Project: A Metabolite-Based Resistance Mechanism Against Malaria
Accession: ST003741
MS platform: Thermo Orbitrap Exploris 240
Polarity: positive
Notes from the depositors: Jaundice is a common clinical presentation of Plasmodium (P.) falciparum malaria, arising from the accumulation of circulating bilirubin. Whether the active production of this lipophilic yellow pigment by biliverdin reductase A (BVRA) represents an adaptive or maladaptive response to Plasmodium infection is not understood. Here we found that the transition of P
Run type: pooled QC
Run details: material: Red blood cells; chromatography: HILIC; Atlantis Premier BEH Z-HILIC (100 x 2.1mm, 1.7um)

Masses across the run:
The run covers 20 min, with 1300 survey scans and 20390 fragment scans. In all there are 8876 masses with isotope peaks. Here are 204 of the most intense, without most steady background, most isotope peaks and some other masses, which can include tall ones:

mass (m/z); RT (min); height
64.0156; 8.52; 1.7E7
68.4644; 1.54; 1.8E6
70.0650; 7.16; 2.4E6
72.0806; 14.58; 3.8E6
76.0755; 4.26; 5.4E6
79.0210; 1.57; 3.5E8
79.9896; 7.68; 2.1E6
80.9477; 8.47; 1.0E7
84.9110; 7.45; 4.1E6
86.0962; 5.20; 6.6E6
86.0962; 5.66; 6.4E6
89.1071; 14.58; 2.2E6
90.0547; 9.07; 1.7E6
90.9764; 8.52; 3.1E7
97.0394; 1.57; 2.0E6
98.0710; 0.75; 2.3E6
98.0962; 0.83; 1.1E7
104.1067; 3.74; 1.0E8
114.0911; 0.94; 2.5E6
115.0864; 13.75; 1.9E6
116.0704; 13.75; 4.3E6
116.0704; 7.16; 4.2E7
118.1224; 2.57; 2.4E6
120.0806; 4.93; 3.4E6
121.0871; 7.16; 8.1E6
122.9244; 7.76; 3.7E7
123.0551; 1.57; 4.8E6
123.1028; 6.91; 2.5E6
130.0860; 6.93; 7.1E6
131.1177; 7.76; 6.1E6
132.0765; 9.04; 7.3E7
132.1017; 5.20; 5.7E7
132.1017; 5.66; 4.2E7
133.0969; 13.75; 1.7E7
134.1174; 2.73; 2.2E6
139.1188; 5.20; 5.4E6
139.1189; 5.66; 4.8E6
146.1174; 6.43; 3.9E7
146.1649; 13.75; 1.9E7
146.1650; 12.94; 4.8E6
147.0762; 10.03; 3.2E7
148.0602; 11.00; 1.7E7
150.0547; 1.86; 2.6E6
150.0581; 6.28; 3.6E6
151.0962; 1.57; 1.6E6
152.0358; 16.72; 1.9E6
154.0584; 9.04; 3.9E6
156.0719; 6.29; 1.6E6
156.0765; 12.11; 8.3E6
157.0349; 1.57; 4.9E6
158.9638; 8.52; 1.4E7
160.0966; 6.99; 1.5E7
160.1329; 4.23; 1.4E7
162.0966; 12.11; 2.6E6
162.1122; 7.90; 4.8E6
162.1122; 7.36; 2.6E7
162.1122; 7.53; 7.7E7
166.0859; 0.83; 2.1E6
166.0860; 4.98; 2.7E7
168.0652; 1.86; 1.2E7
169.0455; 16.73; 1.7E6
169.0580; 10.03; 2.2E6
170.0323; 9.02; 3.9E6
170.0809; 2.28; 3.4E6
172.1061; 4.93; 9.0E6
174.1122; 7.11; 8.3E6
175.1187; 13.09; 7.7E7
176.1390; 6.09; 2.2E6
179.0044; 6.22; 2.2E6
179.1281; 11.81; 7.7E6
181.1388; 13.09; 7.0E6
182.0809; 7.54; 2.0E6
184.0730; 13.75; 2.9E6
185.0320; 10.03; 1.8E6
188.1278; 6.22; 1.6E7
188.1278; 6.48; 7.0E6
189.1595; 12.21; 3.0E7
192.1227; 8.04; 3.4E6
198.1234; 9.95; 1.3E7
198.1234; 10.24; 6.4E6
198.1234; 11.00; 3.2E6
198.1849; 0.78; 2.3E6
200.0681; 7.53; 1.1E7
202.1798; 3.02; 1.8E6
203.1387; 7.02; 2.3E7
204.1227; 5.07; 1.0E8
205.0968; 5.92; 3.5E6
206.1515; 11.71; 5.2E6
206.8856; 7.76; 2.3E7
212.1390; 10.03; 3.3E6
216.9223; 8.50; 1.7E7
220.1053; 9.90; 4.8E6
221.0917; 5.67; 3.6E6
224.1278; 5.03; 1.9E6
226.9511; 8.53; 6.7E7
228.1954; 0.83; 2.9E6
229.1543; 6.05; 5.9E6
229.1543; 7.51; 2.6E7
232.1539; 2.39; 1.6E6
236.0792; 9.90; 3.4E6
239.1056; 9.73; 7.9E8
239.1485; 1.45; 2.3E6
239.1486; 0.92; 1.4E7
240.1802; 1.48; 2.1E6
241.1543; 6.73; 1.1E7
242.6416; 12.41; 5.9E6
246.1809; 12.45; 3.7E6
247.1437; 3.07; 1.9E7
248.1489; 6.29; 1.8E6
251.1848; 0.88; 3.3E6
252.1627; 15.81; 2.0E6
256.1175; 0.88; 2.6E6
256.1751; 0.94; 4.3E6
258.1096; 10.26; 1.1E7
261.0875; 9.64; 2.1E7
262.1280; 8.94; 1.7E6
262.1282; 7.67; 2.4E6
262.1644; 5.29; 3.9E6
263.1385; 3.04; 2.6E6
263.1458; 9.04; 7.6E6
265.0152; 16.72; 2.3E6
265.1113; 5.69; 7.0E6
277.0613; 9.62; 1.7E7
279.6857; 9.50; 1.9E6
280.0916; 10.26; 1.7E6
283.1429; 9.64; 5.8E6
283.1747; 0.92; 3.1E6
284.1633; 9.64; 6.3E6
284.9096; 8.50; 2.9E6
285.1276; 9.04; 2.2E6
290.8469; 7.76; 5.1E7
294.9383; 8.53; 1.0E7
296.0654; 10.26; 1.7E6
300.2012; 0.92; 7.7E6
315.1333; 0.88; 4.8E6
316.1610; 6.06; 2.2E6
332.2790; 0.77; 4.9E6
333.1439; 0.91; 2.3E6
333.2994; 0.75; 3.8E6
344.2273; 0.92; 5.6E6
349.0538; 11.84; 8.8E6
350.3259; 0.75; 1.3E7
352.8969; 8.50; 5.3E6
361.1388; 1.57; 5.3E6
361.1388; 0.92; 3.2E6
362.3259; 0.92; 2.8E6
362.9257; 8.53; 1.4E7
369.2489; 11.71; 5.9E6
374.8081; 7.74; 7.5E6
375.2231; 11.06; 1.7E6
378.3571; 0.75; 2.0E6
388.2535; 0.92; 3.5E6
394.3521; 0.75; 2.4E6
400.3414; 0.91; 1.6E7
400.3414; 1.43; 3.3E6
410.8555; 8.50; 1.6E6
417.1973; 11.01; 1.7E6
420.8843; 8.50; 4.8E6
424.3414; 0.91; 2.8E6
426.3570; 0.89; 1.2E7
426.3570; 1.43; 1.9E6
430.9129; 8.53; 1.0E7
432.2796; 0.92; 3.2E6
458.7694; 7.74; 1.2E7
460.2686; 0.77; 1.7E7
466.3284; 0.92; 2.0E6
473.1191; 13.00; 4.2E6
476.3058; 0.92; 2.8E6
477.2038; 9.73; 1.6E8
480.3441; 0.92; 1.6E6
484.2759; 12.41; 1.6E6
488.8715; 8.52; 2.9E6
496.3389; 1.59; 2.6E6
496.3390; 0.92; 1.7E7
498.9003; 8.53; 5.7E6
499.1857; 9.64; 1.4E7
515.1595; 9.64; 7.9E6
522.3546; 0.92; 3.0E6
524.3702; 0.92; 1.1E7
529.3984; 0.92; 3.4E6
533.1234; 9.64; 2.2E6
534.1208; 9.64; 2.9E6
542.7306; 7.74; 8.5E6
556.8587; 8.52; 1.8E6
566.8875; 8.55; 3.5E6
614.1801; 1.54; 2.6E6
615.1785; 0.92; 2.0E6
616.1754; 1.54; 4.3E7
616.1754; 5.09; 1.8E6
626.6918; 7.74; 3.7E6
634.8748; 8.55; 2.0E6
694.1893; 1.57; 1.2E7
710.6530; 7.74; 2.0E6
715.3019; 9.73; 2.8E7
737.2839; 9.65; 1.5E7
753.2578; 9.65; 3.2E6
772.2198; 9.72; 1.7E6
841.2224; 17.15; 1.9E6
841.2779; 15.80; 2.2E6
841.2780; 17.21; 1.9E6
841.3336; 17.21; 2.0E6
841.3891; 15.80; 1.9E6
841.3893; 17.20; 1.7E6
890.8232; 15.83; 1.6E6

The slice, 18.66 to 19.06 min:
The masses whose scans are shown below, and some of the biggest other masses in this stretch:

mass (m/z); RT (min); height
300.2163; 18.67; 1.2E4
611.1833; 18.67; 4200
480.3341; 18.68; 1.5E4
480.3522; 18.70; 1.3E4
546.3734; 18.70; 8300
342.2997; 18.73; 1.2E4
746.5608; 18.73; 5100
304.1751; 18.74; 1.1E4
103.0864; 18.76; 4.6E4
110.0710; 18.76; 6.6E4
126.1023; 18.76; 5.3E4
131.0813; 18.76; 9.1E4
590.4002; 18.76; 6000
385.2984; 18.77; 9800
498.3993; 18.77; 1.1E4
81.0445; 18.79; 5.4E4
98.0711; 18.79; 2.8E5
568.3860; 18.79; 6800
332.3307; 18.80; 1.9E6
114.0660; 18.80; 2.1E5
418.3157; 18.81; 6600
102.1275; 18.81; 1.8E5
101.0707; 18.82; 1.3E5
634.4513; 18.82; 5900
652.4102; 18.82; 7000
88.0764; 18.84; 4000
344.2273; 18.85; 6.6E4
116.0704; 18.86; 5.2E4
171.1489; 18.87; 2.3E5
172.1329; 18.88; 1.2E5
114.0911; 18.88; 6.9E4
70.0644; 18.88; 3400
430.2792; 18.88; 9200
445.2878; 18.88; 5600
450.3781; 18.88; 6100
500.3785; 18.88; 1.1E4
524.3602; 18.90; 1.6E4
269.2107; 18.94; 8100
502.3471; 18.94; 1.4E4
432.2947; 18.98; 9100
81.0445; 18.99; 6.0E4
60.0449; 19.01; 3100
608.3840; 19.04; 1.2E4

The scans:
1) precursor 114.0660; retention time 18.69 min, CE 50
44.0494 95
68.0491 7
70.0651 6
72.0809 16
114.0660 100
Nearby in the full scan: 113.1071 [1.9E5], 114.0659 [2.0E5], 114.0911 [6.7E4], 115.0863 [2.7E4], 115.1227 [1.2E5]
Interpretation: [M+H]+ of C4H7N3O, probably Creatinine, CN1CC(=O)NC1=N. (p = 0.85). Likely class: Carboxylic acids and derivatives.
Candidates for C4H7N3O [M+H]+, with the chance of each:
  Creatinine, CN1CC(=O)NC1=N, p=0.85
  something else, p=0.15
Peak assignments:
  44.0494 = C2H6N+ loss of C2H2N2O
  114.0660 = C4H8N3O+ (precursor)

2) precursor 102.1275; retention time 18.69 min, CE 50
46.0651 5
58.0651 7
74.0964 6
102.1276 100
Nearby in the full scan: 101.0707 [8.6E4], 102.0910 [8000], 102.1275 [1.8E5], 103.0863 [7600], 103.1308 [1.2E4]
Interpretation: [M+H]+ of C6H15N, probably Triethylamine, CCN(CC)CC. (p = 0.71).
Candidates for C6H15N [M+H]+, with the chance of each:
  Triethylamine, CCN(CC)CC, p=0.71
  something else, p=0.29
Peak assignments:
  46.0651 = C2H8N+ loss of C4H8
  58.0651 = C3H8N+ loss of C3H8
  74.0964 = C4H12N+ loss of C2H4
  102.1276 = C6H16N+ (precursor)

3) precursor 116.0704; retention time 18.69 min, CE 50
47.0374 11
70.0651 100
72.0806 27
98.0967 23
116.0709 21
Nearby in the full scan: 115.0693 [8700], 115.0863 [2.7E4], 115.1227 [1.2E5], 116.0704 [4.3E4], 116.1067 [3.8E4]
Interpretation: Likely formula C5H9NO2 ([M+H]+, ion C5H10NO2+). (p = 0.83) The spectrum may be mixed.
Candidates for C5H9NO2 [M+H]+, with the chance of each:
  Proline, O=C(O)C1CCCN1, p=0.34
  something else, p=0.66
Peak assignments:
  70.0651 = C4H8N+ loss of CH2O2
  72.0806 = C4H10N+ loss of CO2
  116.0709 = C5H10NO2+ (precursor)

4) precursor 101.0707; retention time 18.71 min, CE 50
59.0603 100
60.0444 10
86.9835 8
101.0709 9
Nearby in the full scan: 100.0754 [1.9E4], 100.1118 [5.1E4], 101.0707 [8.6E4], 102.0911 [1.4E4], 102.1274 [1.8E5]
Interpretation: Likely formula C4H8N2O ([M+H]+, ion C4H9N2O+). (p = 0.72).
Peak assignments:
  59.0603 = C2H7N2+ loss of C2H2O
  60.0444 = C2H6NO+ loss of C2H3N
  101.0709 = C4H9N2O+ (precursor)

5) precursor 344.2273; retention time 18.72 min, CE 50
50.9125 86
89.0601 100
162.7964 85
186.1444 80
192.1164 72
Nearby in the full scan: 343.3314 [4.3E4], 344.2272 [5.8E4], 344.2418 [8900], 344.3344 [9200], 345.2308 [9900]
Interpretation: [M+NH4]+ of C14H30O8, probably heptaethylene glycol, OCCOCCOCCOCCOCCOCCOCCO. Some main peaks are unassigned, so the spectrum may be mixed.

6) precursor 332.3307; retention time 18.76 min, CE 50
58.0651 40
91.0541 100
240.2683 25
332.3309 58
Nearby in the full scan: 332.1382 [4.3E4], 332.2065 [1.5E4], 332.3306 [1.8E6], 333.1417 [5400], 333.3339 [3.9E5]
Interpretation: Benzyl-dimethyl-tetradecylammonium, CCCCCCCCCCCCCC[N+](C)(C)Cc1ccccc1 or a close isomer (C23H42N, [M]+). (p = 0.97).
Peak assignments:
  58.0651 = C3H8N+
  91.0541 = C7H7+
  240.2683 = C16H34N+ loss of C7H8
  332.3309 = C23H42N+ (precursor)

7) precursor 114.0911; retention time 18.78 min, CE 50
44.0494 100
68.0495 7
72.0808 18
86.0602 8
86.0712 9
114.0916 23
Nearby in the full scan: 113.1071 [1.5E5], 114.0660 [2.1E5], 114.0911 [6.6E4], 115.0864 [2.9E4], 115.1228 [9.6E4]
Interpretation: Ion formula C6H12NO+; adduct and structure open. (p = 0.97).
Peak assignments:
  44.0494 = C2H6N+ loss of C4H6O
  68.0495 = C4H6N+ loss of C2H6O
  72.0808 = C4H10N+ loss of C2H2O
  86.0602 = C4H8NO+ loss of C2H4
  114.0916 = C6H12NO+ (precursor)

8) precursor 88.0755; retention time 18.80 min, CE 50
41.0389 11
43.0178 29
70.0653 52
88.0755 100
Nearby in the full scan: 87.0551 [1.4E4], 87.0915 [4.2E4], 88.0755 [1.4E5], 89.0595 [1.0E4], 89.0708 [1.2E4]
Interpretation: Likely formula C4H9NO ([M+H]+, ion C4H10NO+). (p = 0.97).
Candidates for C4H9NO [M+H]+, with the chance of each:
  2-(1-Aziridinyl)ethanol, OCCN1CC1, p=0.21
  Dimethylacetamide, CC(=O)N(C)C, p=0.05
  pyrrolidin-3-ol, OC1CCNC1, p=0.05
  2-methylazetidin-2-ol, CC1(O)CCN1, p=0.03
  something else, p=0.66
Peak assignments:
  41.0389 = C3H5+ loss of CH5NO
  43.0178 = C2H3O+ loss of C2H7N
  70.0653 = C4H8N+ loss of H2O
  88.0755 = C4H10NO+ (precursor)

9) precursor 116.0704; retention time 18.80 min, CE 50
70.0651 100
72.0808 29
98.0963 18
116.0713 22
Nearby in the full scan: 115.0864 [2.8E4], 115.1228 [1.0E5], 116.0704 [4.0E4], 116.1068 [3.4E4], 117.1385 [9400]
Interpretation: C5H9NO2, seen as [M+H]+; assigned to Proline, O=C(O)C1CCCN1. (p = 0.95).
Candidates for C5H9NO2 [M+H]+, with the chance of each:
  Proline, O=C(O)C1CCCN1, p=0.95
  something else, p=0.05
Peak assignments:
  70.0651 = C4H8N+ pyrrolinium (proline/pyrrolidine immonium)
  72.0808 = C4H10N+ loss of CO2
  116.0713 = C5H10NO2+ (precursor)

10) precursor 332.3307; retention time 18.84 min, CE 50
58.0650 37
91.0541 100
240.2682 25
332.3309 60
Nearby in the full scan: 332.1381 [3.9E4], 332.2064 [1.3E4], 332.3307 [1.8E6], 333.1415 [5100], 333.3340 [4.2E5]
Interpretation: Benzyl-dimethyl-tetradecylammonium, CCCCCCCCCCCCCC[N+](C)(C)Cc1ccccc1 or a close isomer (C23H42N, [M]+). (p = 0.97). Likely class: Benzene and substituted derivatives.
Peak assignments:
  58.0650 = C3H8N+
  91.0541 = C7H7+
  240.2682 = C16H34N+ loss of C7H8
  332.3309 = C23H42N+ (precursor)

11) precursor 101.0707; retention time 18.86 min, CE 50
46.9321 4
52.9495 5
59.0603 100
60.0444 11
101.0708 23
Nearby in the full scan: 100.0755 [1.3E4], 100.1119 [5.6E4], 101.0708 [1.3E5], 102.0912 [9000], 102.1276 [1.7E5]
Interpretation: Ion formula C4H9N2O+; adduct and structure open. (p = 0.95).
Peak assignments:
  59.0603 = C2H7N2+ loss of C2H2O
  60.0444 = C2H6NO+ loss of C2H3N
  101.0708 = C4H9N2O+ (precursor)

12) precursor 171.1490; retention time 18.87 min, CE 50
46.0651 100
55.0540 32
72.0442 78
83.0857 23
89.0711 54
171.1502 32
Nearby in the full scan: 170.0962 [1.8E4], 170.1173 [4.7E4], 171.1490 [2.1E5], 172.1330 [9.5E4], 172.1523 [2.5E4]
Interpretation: C9H18N2O, seen as [M+H]+; assigned to 3-Cyclohexyl-1,1-dimethylurea, CN(C)C(=O)NC1CCCCC1. (p = 0.92).
Candidates for C9H18N2O [M+H]+, with the chance of each:
  3-Cyclohexyl-1,1-dimethylurea, CN(C)C(=O)NC1CCCCC1, p=0.92
  something else, p=0.08
Peak assignments:
  46.0651 = C2H8N+ loss of C7H11NO
  55.0540 = C4H7+ loss of C5H12N2O
  72.0442 = C3H6NO+ loss of C6H13N
  83.0857 = C6H11+ (piece *C1CCCCC1)
  89.0711 = C3H9N2O+ loss of C6H10
  171.1502 = C9H19N2O+ (precursor)

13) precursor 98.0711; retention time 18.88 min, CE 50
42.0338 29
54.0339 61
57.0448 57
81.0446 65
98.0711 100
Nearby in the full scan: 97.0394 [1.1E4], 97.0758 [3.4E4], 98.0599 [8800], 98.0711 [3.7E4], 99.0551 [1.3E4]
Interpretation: Ion formula C4H8N3+; adduct and structure open. (p = 1.00).
Peak assignments:
  42.0338 = C2H4N+ loss of C2H4N2
  54.0339 = C3H4N+ loss of CH4N2
  57.0448 = C2H5N2+ loss of C2H3N
  81.0446 = C4H5N2+ loss of NH3
  98.0711 = C4H8N3+ (precursor)

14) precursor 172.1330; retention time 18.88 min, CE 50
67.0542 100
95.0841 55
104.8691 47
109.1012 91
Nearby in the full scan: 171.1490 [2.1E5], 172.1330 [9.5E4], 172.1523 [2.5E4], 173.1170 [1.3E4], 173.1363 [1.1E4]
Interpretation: Ion formula C9H18NO2+; adduct and structure open. (p = 1.00).
Peak assignments:
  67.0542 = C5H7+ loss of C4H11NO2
  109.1012 = C8H13+ loss of CH5NO2

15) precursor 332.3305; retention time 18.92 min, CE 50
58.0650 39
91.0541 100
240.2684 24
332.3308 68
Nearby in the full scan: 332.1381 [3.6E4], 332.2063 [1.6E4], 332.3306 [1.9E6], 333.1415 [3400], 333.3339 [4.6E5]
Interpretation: Benzyl-dimethyl-tetradecylammonium, CCCCCCCCCCCCCC[N+](C)(C)Cc1ccccc1 or a close isomer (C23H42N, [M]+). (p = 0.97).
Peak assignments:
  58.0650 = C3H8N+
  91.0541 = C7H7+
  240.2684 = C16H34N+ loss of C7H8
  332.3308 = C23H42N+ (precursor)

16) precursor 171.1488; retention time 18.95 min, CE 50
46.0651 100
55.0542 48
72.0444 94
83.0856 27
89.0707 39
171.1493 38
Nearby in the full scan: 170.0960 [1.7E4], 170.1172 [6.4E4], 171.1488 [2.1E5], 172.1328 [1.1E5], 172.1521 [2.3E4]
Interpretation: C9H18N2O, seen as [M+H]+; assigned to 3-Cyclohexyl-1,1-dimethylurea, CN(C)C(=O)NC1CCCCC1. (p = 0.92).
Candidates for C9H18N2O [M+H]+, with the chance of each:
  3-Cyclohexyl-1,1-dimethylurea, CN(C)C(=O)NC1CCCCC1, p=0.92
  something else, p=0.08
Peak assignments:
  46.0651 = C2H8N+ loss of C7H11NO
  55.0542 = C4H7+ loss of C5H12N2O
  72.0444 = C3H6NO+ loss of C6H13N
  83.0856 = C6H11+ (piece *C1CCCCC1)
  89.0707 = C3H9N2O+ loss of C6H10
  171.1493 = C9H19N2O+ (precursor)

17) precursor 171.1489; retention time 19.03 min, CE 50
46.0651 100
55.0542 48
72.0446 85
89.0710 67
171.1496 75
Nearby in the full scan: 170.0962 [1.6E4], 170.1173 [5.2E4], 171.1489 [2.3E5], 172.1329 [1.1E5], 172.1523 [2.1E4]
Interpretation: Likely formula C9H18N2O ([M+H]+, ion C9H19N2O+). (p = 0.99). Likely class: Organic carbonic acids and derivatives.
Candidates for C9H18N2O [M+H]+, with the chance of each:
  3-Cyclohexyl-1,1-dimethylurea, CN(C)C(=O)NC1CCCCC1, p=0.31
  something else, p=0.69
Peak assignments:
  46.0651 = C2H8N+ loss of C7H11NO
  55.0542 = C4H7+ loss of C5H12N2O
  72.0446 = C3H6NO+ loss of C6H13N
  89.0710 = C3H9N2O+ loss of C6H10
  171.1496 = C9H19N2O+ (precursor)

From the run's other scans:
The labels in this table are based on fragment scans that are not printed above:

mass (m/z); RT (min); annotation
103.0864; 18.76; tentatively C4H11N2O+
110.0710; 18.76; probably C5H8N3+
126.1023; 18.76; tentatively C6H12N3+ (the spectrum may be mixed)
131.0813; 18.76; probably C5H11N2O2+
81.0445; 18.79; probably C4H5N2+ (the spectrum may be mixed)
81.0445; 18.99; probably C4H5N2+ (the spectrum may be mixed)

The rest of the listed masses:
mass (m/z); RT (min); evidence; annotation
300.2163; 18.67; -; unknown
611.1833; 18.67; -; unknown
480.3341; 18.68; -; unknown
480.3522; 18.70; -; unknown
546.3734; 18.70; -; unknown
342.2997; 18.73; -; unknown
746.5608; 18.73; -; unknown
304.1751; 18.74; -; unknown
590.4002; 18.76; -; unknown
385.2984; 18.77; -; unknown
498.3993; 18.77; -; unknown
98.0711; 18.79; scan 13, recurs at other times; C4H8N3+ (perhaps background, or a peak's tail)
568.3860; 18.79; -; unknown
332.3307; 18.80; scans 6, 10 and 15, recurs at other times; Benzyl-dimethyl-tetradecylammonium or an isomer, C23H42N [M]+, usually a lab contaminant (perhaps background, or a peak's tail)
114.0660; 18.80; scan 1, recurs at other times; likely Creatinine, C4H7N3O [M+H]+ (perhaps background, or a peak's tail)
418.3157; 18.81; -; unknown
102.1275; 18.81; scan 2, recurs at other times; likely Triethylamine, C6H15N [M+H]+, usually a lab contaminant (perhaps background, or a peak's tail)
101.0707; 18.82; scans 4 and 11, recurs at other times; probably C4H8N2O [M+H]+ (perhaps background, or a peak's tail)
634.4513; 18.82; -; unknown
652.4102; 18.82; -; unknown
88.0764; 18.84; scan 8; probably C4H9NO [M+H]+
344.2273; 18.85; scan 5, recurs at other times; likely heptaethylene glycol, C14H30O8 [M+NH4]+ (the spectrum may be mixed), usually a lab contaminant (perhaps background, or a peak's tail)
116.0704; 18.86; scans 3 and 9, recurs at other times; Proline, C5H9NO2 [M+H]+ (perhaps background, or a peak's tail)
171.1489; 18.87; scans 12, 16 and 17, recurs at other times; 3-Cyclohexyl-1,1-dimethylurea, C9H18N2O [M+H]+ (perhaps background, or a peak's tail)
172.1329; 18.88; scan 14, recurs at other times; C9H18NO2+ (perhaps background, or a peak's tail)
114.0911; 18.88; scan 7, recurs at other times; C6H12NO+ (perhaps background, or a peak's tail)
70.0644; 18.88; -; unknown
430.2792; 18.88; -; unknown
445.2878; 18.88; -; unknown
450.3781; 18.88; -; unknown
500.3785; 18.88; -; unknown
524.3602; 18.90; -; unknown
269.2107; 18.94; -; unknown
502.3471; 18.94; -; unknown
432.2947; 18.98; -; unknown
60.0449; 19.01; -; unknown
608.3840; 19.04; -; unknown